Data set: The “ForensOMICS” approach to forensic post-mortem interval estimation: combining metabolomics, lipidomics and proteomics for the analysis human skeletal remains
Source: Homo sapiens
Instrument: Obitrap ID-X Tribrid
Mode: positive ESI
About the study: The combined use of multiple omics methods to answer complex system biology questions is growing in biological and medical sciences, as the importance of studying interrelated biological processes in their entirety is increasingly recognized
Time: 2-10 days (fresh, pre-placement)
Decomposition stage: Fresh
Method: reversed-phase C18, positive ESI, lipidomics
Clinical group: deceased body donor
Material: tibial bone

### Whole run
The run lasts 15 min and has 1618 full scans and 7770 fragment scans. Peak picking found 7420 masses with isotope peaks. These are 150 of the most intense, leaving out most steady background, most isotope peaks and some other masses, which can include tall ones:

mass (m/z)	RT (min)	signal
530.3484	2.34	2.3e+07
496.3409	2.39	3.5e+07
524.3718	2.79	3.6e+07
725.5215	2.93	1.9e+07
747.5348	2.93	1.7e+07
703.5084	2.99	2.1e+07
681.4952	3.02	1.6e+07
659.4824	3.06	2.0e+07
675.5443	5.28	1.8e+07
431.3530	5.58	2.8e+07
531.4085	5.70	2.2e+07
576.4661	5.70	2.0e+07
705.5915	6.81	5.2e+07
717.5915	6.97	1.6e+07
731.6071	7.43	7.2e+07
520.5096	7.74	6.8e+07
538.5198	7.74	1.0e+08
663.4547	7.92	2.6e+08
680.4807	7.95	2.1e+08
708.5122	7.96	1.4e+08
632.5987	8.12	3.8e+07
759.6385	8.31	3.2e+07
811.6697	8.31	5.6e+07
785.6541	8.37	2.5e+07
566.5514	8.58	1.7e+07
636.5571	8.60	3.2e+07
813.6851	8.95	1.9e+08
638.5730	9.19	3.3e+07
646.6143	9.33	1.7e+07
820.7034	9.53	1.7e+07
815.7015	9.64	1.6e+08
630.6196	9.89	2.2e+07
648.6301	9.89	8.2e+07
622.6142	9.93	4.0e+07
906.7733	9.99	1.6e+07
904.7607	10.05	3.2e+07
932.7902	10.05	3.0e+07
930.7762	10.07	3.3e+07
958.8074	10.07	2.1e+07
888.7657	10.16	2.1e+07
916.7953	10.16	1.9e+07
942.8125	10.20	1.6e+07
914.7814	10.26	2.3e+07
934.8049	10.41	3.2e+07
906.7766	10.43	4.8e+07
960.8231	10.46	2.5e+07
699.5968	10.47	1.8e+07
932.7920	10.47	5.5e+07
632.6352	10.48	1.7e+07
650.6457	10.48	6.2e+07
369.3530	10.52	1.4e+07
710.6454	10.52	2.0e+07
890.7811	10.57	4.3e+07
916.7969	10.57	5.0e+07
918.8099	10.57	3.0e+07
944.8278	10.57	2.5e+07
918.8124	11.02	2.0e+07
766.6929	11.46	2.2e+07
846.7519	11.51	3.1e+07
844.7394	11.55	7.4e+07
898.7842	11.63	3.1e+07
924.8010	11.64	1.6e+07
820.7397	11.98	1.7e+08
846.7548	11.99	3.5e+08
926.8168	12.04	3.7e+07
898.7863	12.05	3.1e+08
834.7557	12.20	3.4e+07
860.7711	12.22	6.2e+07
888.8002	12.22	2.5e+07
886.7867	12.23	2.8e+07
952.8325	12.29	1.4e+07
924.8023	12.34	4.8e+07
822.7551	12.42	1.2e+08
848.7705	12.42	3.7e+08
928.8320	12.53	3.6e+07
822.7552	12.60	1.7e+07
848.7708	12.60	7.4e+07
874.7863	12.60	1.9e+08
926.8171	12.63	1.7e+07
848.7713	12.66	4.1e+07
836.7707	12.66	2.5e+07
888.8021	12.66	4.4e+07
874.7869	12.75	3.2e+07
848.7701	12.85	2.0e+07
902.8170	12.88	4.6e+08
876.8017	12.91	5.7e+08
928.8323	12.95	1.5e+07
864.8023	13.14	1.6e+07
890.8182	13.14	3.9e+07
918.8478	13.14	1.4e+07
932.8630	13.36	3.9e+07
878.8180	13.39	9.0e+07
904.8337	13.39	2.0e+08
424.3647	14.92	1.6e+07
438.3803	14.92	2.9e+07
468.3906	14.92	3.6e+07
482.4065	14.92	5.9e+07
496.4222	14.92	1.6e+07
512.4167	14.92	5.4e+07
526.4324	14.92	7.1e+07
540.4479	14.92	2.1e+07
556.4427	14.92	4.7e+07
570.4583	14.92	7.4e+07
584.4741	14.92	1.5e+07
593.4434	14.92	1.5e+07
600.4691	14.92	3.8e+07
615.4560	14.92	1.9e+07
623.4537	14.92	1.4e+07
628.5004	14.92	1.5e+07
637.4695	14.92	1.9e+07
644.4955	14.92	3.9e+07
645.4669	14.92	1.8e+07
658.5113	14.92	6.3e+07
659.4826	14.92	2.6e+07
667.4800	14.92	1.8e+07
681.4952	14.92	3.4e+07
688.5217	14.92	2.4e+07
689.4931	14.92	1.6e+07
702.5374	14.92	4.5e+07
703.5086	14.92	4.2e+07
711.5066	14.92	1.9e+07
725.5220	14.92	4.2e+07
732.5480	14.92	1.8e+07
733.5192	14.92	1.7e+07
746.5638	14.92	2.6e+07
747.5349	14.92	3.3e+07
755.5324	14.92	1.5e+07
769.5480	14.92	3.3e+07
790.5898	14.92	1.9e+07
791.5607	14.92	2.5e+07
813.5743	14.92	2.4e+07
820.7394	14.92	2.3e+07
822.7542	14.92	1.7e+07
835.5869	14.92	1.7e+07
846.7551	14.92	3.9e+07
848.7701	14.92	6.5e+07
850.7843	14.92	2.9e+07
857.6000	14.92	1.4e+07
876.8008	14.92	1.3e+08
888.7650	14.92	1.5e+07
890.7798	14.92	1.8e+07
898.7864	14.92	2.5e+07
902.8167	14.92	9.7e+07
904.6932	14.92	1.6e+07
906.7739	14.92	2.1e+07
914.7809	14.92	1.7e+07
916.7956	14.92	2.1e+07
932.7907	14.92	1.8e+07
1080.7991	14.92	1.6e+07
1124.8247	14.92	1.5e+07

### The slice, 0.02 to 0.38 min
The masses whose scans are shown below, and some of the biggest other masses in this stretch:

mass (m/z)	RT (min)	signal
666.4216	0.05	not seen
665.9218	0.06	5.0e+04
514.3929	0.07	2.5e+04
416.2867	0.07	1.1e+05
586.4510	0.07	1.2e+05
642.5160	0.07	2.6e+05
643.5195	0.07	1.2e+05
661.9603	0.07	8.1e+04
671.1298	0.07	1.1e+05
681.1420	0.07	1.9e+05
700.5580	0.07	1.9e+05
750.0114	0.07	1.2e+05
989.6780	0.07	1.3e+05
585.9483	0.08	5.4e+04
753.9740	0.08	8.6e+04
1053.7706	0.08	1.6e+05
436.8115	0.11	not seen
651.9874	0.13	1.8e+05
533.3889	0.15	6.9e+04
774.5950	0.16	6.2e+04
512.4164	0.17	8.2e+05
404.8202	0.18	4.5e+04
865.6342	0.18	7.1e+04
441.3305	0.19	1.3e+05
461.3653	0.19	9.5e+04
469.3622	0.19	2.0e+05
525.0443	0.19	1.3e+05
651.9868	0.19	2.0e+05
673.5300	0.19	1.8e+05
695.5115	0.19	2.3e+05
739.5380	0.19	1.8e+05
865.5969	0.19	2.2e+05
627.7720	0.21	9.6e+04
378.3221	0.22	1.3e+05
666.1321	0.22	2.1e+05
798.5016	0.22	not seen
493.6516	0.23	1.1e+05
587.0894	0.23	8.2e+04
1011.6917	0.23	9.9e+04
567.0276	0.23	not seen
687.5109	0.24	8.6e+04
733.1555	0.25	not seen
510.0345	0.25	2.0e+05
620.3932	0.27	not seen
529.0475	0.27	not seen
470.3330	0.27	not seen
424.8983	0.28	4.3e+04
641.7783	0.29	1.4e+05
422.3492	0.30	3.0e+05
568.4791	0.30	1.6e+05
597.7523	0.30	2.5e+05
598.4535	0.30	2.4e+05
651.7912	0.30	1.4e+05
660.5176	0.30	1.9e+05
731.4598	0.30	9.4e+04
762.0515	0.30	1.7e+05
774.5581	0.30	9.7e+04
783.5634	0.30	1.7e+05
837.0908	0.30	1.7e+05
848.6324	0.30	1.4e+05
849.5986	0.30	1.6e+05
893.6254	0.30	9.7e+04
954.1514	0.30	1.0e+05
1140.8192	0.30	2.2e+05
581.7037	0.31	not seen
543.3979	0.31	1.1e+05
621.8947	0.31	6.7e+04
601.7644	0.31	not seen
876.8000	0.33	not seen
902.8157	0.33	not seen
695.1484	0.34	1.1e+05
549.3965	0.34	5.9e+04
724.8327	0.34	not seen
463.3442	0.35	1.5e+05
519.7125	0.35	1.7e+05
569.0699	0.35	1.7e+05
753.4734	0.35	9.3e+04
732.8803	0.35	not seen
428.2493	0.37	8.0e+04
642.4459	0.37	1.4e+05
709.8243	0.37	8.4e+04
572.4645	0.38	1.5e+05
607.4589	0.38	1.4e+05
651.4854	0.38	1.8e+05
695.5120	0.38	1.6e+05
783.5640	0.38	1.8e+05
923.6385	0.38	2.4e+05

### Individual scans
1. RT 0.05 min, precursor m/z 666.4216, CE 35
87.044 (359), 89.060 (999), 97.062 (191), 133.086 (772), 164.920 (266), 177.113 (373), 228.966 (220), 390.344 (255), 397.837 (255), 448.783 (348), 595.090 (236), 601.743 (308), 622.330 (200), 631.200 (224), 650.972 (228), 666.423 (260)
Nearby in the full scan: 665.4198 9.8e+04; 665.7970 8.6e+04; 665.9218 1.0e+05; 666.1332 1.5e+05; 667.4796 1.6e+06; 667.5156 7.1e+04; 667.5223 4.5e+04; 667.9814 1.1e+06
By mass alone: 89.060 C4H9O2+, 87.044 C4H7O2+. Commonly read as 89.060 (polyethylene glycol unit), though other structures fit.

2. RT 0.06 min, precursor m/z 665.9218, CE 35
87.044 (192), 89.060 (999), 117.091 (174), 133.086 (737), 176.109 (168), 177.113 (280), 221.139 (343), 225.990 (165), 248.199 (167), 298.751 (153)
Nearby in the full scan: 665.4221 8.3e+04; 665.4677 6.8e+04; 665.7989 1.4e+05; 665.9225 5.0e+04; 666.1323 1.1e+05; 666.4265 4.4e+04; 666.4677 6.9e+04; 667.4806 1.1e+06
By mass alone: 117.091 C6H13O2+, 89.060 C4H9O2+, 87.044 C4H7O2+. Commonly read as 89.060 (polyethylene glycol unit), though other structures fit. The spectrum may be mixed.

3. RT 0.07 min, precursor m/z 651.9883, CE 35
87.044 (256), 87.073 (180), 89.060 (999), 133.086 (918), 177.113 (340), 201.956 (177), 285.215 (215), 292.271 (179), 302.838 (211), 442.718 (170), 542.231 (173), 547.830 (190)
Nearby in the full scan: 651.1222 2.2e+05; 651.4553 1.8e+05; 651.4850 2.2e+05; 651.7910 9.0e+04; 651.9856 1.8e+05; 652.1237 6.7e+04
By mass alone: 89.060 C4H9O2+, 87.044 C4H7O2+. Commonly read as 89.060 (polyethylene glycol unit), though other structures fit. The spectrum may be mixed.

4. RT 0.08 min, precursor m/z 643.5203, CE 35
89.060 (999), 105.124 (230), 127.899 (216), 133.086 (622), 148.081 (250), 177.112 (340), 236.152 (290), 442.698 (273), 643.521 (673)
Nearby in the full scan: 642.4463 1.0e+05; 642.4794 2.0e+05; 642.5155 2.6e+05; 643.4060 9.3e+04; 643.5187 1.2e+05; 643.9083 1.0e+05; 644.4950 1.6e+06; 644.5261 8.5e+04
By mass alone: 89.060 C4H9O2+. Commonly read as 89.060 (polyethylene glycol unit), though other structures fit. The spectrum may be mixed.

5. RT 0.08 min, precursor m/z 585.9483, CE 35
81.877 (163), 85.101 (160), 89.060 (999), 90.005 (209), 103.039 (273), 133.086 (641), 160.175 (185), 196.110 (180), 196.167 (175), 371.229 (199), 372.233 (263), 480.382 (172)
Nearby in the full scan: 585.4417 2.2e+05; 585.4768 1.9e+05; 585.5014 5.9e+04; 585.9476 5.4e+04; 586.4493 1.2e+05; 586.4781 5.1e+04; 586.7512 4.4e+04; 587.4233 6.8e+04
By mass alone: 103.039 C4H7O3+, 89.060 C4H9O2+, 85.101 C6H13+. Commonly read as 89.060 (polyethylene glycol unit), though other structures fit. The spectrum may be mixed.

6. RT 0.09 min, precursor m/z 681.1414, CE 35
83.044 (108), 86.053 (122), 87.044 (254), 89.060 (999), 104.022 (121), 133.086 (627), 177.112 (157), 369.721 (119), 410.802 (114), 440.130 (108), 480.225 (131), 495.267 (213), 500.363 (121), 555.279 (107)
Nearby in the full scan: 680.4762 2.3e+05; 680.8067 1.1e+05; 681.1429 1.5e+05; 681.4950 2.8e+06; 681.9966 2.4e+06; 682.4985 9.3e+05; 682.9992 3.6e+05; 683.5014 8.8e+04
By mass alone: 89.060 C4H9O2+, 87.044 C4H7O2+. Commonly read as 89.060 (polyethylene glycol unit), though other structures fit. The spectrum may be mixed.

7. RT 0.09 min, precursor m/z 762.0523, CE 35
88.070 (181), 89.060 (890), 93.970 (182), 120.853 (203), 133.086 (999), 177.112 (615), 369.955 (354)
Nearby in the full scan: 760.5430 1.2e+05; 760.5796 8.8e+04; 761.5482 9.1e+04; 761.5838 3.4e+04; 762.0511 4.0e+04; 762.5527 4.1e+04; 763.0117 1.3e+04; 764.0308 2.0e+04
By mass alone: 89.060 C4H9O2+. Commonly read as 89.060 (polyethylene glycol unit), though other structures fit. The spectrum may be mixed.

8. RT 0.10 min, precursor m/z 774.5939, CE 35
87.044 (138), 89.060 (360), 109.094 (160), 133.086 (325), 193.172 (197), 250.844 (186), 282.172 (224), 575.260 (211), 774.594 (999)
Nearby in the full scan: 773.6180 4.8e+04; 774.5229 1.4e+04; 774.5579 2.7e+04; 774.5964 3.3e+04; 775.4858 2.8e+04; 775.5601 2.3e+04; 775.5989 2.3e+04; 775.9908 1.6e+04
Ion formula probably C39H84NO13+. This scan alone may not settle the call. The spectrum may be mixed.

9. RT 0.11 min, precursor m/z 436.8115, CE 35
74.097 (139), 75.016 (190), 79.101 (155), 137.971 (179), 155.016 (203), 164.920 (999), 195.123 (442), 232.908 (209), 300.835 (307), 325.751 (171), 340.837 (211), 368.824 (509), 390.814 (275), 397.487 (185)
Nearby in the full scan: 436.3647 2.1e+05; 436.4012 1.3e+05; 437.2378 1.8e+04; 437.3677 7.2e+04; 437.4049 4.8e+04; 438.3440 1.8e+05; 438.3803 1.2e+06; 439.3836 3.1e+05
Reads as inorganic or metal-containing ion.

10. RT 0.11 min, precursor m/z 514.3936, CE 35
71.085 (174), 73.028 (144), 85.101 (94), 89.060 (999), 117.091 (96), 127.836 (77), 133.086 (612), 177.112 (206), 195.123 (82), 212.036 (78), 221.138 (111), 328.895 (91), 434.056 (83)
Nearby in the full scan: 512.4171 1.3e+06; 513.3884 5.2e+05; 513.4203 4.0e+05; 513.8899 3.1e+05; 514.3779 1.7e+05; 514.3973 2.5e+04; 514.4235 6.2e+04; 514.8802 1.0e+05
Ion C25H56NO9+, likely [M+NH4]+ of C25H52O9; structure open. This scan alone may not settle the call. The spectrum may be mixed.
Assigned peaks: 221.138 C10H21O5+; 195.123 C8H19O5+; 177.112 C8H17O4+; 117.091 C6H13O2+; 89.060 C4H9O2+; 85.101 C6H13+; 73.028 C3H5O2+; 71.085 C5H11+
Structure candidates for C25H52O9 [M+NH4]+, most likely first: CCCCCCCCCOCCOCCOCCOCCOCCOCCOCCOCCO: 44%; something else: 56%

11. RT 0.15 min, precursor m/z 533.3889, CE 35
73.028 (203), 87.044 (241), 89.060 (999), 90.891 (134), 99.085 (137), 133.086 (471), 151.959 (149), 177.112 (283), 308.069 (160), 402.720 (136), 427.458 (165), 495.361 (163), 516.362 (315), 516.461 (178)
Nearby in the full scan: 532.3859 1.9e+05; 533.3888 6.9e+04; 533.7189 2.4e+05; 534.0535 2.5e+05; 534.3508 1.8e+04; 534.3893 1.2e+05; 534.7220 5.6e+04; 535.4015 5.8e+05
Losses from the precursor: NH3 to 516.362. By mass alone: 89.060 C4H9O2+, 87.044 C4H7O2+, 73.028 C3H5O2+. Commonly read as 89.060 (polyethylene glycol unit), though other structures fit. The spectrum may be mixed.

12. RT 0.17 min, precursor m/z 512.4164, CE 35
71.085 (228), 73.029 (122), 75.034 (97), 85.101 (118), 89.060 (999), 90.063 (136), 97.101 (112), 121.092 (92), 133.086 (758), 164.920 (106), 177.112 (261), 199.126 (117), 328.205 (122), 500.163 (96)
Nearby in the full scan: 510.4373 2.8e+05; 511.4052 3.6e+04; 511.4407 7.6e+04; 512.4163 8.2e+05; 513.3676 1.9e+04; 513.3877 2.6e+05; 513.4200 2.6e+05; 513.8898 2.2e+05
Ion C26H58NO8+, likely [M+NH4]+ of C26H54O8; structure open. Likely class: Organooxygen compounds.
Assigned peaks: 177.112 C8H17O4+; 97.101 C7H13+; 89.060 C4H9O2+; 85.101 C6H13+; 73.029 C3H5O2+; 71.085 C5H11+

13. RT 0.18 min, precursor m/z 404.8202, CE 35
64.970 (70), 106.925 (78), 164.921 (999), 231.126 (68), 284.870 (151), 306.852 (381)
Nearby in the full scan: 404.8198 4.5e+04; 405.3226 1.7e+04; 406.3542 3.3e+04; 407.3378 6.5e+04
Reads as inorganic or metal-containing ion.

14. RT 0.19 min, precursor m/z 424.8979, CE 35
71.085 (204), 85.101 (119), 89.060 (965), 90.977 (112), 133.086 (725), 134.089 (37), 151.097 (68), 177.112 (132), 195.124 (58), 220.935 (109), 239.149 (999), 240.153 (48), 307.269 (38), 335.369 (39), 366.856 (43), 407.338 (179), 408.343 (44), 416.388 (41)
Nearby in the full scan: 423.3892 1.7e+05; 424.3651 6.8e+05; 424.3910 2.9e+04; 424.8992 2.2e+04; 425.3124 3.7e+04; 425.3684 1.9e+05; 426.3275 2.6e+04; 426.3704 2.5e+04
By mass alone: 151.097 C6H15O4+, 89.060 C4H9O2+, 85.101 C6H13+, 71.085 C5H11+. Commonly read as 89.060 (polyethylene glycol unit), though other structures fit. The spectrum may be mixed.

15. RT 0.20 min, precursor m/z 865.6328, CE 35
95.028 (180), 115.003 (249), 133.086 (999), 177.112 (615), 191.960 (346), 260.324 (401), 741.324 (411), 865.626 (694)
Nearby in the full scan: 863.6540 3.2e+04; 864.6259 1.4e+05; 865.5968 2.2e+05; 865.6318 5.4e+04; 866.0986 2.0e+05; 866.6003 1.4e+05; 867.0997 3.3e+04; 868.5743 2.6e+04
By mass alone: 115.003 C4H3O4+. The spectrum may be mixed.

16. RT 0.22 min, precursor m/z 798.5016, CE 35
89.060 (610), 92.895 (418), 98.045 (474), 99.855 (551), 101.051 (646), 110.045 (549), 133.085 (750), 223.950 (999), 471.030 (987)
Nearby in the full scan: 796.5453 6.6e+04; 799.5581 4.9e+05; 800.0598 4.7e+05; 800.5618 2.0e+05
Ion formula probably C42H72NO13+. Some main peaks are unassigned, so the spectrum may be mixed.

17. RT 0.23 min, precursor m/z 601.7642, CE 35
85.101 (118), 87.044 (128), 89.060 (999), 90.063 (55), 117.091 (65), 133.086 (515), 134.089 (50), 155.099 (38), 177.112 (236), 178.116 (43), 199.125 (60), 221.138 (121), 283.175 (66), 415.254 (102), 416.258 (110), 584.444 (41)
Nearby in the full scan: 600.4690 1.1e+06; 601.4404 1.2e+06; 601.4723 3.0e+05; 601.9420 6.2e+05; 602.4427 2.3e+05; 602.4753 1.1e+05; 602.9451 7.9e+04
By mass alone: 117.091 C6H13O2+, 89.060 C4H9O2+, 87.044 C4H7O2+, 85.101 C6H13+. Commonly read as 89.060 (polyethylene glycol unit), though other structures fit.

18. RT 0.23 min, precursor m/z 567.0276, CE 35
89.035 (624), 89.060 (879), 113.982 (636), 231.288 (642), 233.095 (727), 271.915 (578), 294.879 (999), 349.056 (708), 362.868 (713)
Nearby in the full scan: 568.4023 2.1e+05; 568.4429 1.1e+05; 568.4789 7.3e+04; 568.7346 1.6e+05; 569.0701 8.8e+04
Reads as inorganic or metal-containing ion. This scan alone may not settle the call.

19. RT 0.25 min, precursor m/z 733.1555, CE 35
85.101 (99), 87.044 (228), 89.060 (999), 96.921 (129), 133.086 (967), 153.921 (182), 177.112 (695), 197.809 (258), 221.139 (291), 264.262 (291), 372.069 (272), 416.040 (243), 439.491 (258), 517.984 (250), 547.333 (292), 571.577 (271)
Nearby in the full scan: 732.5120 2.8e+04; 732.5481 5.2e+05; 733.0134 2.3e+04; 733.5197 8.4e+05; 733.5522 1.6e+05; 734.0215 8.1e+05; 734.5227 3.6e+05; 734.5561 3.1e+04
By mass alone: 89.060 C4H9O2+, 87.044 C4H7O2+, 85.101 C6H13+. Commonly read as 89.060 (polyethylene glycol unit), though other structures fit.

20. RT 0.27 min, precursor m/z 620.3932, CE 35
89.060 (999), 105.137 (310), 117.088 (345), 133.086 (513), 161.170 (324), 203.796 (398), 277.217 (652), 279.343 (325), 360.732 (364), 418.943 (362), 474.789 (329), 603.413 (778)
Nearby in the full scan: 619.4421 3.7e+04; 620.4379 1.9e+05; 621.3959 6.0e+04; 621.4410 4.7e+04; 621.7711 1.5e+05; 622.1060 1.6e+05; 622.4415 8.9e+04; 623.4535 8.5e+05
Ion formula probably C31H59NO9P+.

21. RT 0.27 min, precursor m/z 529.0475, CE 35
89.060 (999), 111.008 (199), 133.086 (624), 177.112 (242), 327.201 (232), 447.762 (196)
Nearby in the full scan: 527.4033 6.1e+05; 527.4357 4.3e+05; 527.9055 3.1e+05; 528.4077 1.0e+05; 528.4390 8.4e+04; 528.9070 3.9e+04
Candidate ion formulas, none certain: C20H17O17+ 0.40; C21H21O12S2+ 0.13. By mass alone: 111.008 C5H3O3+, 89.060 C4H9O2+. Commonly read as 89.060 (polyethylene glycol unit), though other structures fit.

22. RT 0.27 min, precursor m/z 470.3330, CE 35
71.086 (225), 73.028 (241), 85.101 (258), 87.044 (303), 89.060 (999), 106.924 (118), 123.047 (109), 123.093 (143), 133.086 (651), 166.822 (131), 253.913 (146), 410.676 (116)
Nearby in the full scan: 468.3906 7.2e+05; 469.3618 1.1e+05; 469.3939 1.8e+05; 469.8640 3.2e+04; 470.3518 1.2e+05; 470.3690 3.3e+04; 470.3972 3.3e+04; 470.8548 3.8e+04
Ion formula probably C22H48NO9+.
Assigned peaks: 89.060 C4H9O2+; 87.044 C4H7O2+; 85.101 C6H13+; 73.028 C3H5O2+; 71.086 C5H11+
Structure candidates for C22H44O9 [M+NH4]+, most likely first: CCCCCCOCCOCCOCCOCCOCCOCCOCCOC(C)=O: 13%; CCCCCCOCCOCCOCCOCCOCCOCCOCCC(=O)OC: 7%; something else: 80%

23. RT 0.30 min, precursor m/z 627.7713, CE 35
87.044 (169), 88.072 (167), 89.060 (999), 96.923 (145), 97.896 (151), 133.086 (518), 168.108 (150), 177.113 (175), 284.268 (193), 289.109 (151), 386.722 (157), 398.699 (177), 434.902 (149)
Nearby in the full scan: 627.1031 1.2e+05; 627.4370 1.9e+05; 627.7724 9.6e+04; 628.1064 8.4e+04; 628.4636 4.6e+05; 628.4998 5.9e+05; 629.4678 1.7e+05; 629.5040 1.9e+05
By mass alone: 89.060 C4H9O2+, 87.044 C4H7O2+. Commonly read as 89.060 (polyethylene glycol unit), though other structures fit. The spectrum may be mixed.

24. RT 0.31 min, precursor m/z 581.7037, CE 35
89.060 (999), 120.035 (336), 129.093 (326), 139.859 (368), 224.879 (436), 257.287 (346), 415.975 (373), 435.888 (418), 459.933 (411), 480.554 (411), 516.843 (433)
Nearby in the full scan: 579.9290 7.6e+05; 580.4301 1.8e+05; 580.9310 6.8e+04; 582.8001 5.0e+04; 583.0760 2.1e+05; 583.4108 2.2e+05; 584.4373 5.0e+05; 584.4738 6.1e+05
Reads as inorganic or metal-containing ion.

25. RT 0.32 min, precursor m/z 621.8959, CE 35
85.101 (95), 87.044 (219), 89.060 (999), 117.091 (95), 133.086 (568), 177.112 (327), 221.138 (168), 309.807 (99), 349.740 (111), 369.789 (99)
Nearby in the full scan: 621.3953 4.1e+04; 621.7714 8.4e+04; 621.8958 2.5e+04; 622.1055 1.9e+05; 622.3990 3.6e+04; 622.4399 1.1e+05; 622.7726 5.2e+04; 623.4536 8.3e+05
By mass alone: 117.091 C6H13O2+, 89.060 C4H9O2+, 87.044 C4H7O2+, 85.101 C6H13+. Commonly read as 89.060 (polyethylene glycol unit), though other structures fit. The spectrum may be mixed.

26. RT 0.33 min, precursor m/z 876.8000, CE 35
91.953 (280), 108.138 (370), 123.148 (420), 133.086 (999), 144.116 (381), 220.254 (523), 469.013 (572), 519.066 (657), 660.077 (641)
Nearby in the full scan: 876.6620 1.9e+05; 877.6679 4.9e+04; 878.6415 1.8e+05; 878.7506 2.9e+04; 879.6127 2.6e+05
Ion formula probably C55H106NO6+. This scan alone may not settle the call.

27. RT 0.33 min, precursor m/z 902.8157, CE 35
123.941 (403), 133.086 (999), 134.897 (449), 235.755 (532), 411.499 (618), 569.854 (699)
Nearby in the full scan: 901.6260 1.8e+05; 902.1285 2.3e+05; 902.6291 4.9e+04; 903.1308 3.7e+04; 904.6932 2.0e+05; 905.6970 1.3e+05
Ion formula probably C57H108NO6+. Some main peaks are unassigned, so the spectrum may be mixed.

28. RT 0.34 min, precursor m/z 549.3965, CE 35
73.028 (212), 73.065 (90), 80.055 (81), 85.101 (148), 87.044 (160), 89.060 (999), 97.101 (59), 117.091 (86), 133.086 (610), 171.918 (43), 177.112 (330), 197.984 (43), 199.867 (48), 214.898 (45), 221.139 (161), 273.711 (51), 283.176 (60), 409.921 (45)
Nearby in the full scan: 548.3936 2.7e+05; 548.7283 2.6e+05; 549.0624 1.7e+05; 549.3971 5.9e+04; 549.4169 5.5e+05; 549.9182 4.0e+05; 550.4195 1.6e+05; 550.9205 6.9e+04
By mass alone: 117.091 C6H13O2+, 97.101 C7H13+, 89.060 C4H9O2+, 87.044 C4H7O2+, 85.101 C6H13+, 73.065 C4H9O+, 73.028 C3H5O2+. Commonly read as 89.060 (polyethylene glycol unit), though other structures fit. The spectrum may be mixed.

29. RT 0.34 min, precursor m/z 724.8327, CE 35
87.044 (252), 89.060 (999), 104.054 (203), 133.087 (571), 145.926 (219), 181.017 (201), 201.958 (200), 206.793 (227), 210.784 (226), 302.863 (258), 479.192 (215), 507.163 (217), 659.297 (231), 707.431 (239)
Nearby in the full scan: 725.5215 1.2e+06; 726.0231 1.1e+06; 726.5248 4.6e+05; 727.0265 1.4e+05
By mass alone: 89.060 C4H9O2+, 87.044 C4H7O2+. Commonly read as 89.060 (polyethylene glycol unit), though other structures fit.

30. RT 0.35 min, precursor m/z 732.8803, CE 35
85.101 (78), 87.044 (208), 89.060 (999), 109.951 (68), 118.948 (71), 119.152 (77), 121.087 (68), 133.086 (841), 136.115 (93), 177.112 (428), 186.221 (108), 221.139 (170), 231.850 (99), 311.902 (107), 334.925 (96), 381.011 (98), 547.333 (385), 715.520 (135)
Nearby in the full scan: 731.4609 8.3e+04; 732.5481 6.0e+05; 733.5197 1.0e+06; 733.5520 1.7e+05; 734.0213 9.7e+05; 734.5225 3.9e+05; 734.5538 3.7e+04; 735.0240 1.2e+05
By mass alone: 89.060 C4H9O2+, 87.044 C4H7O2+, 85.101 C6H13+. Commonly read as 89.060 (polyethylene glycol unit), though other structures fit.

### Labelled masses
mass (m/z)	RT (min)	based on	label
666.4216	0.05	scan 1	not assigned
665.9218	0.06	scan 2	not assigned
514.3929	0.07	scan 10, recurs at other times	probably C25H52O9 [M+NH4]+ (the spectrum may be mixed) (perhaps background, or a peak's tail)
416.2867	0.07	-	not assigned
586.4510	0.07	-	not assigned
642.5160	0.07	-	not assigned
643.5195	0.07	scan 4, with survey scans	probably an isotope peak of 642.5160
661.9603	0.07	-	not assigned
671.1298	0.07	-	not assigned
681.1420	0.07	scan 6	not assigned
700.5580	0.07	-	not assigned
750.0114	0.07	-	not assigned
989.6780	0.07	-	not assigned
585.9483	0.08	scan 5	not assigned
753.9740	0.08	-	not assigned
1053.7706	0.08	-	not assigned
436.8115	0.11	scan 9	probably an inorganic or metal-containing ion (not in the survey scan, so doubtful)
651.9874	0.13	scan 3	not assigned
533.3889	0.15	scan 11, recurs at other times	not assigned (perhaps background, or a peak's tail)
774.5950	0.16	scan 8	tentatively C39H84NO13+ (the spectrum may be mixed)
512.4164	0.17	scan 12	probably C26H54O8 [M+NH4]+
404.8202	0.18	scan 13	probably an inorganic or metal-containing ion
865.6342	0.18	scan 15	not assigned
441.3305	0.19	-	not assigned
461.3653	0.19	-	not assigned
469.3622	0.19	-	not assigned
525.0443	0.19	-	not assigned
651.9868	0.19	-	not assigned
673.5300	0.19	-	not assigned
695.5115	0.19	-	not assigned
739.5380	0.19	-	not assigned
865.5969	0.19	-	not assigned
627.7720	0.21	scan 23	not assigned
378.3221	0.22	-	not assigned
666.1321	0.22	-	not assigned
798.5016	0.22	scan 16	tentatively C42H72NO13+ (the spectrum may be mixed) (not in the survey scan, so doubtful)
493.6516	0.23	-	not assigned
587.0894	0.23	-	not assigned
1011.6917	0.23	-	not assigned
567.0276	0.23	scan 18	probably an inorganic or metal-containing ion (not in the survey scan, so doubtful)
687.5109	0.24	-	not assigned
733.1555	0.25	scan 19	not assigned
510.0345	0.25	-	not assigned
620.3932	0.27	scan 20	tentatively C31H59NO9P+ (not in the survey scan, so doubtful)
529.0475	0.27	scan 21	not assigned
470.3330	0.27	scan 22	tentatively C22H48NO9+ (not in the survey scan, so doubtful)
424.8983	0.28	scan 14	not assigned
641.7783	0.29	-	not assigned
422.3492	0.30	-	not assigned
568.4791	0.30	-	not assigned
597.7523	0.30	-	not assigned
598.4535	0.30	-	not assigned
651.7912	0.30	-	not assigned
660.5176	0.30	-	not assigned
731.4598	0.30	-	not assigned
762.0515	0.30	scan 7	not assigned
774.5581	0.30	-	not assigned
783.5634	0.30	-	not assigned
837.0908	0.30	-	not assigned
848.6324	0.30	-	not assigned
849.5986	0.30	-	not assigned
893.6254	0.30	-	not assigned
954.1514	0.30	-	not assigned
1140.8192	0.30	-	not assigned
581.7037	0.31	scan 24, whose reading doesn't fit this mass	not assigned
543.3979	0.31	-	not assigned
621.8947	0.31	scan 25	not assigned
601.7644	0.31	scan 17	not assigned
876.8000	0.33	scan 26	tentatively C55H106NO6+ (not in the survey scan, so doubtful)
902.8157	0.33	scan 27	tentatively C57H108NO6+ (the spectrum may be mixed) (not in the survey scan, so doubtful)
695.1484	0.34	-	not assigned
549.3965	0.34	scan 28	not assigned
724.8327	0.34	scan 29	not assigned
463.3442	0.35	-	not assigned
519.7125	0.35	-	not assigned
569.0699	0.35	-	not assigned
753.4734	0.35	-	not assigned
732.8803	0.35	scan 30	not assigned
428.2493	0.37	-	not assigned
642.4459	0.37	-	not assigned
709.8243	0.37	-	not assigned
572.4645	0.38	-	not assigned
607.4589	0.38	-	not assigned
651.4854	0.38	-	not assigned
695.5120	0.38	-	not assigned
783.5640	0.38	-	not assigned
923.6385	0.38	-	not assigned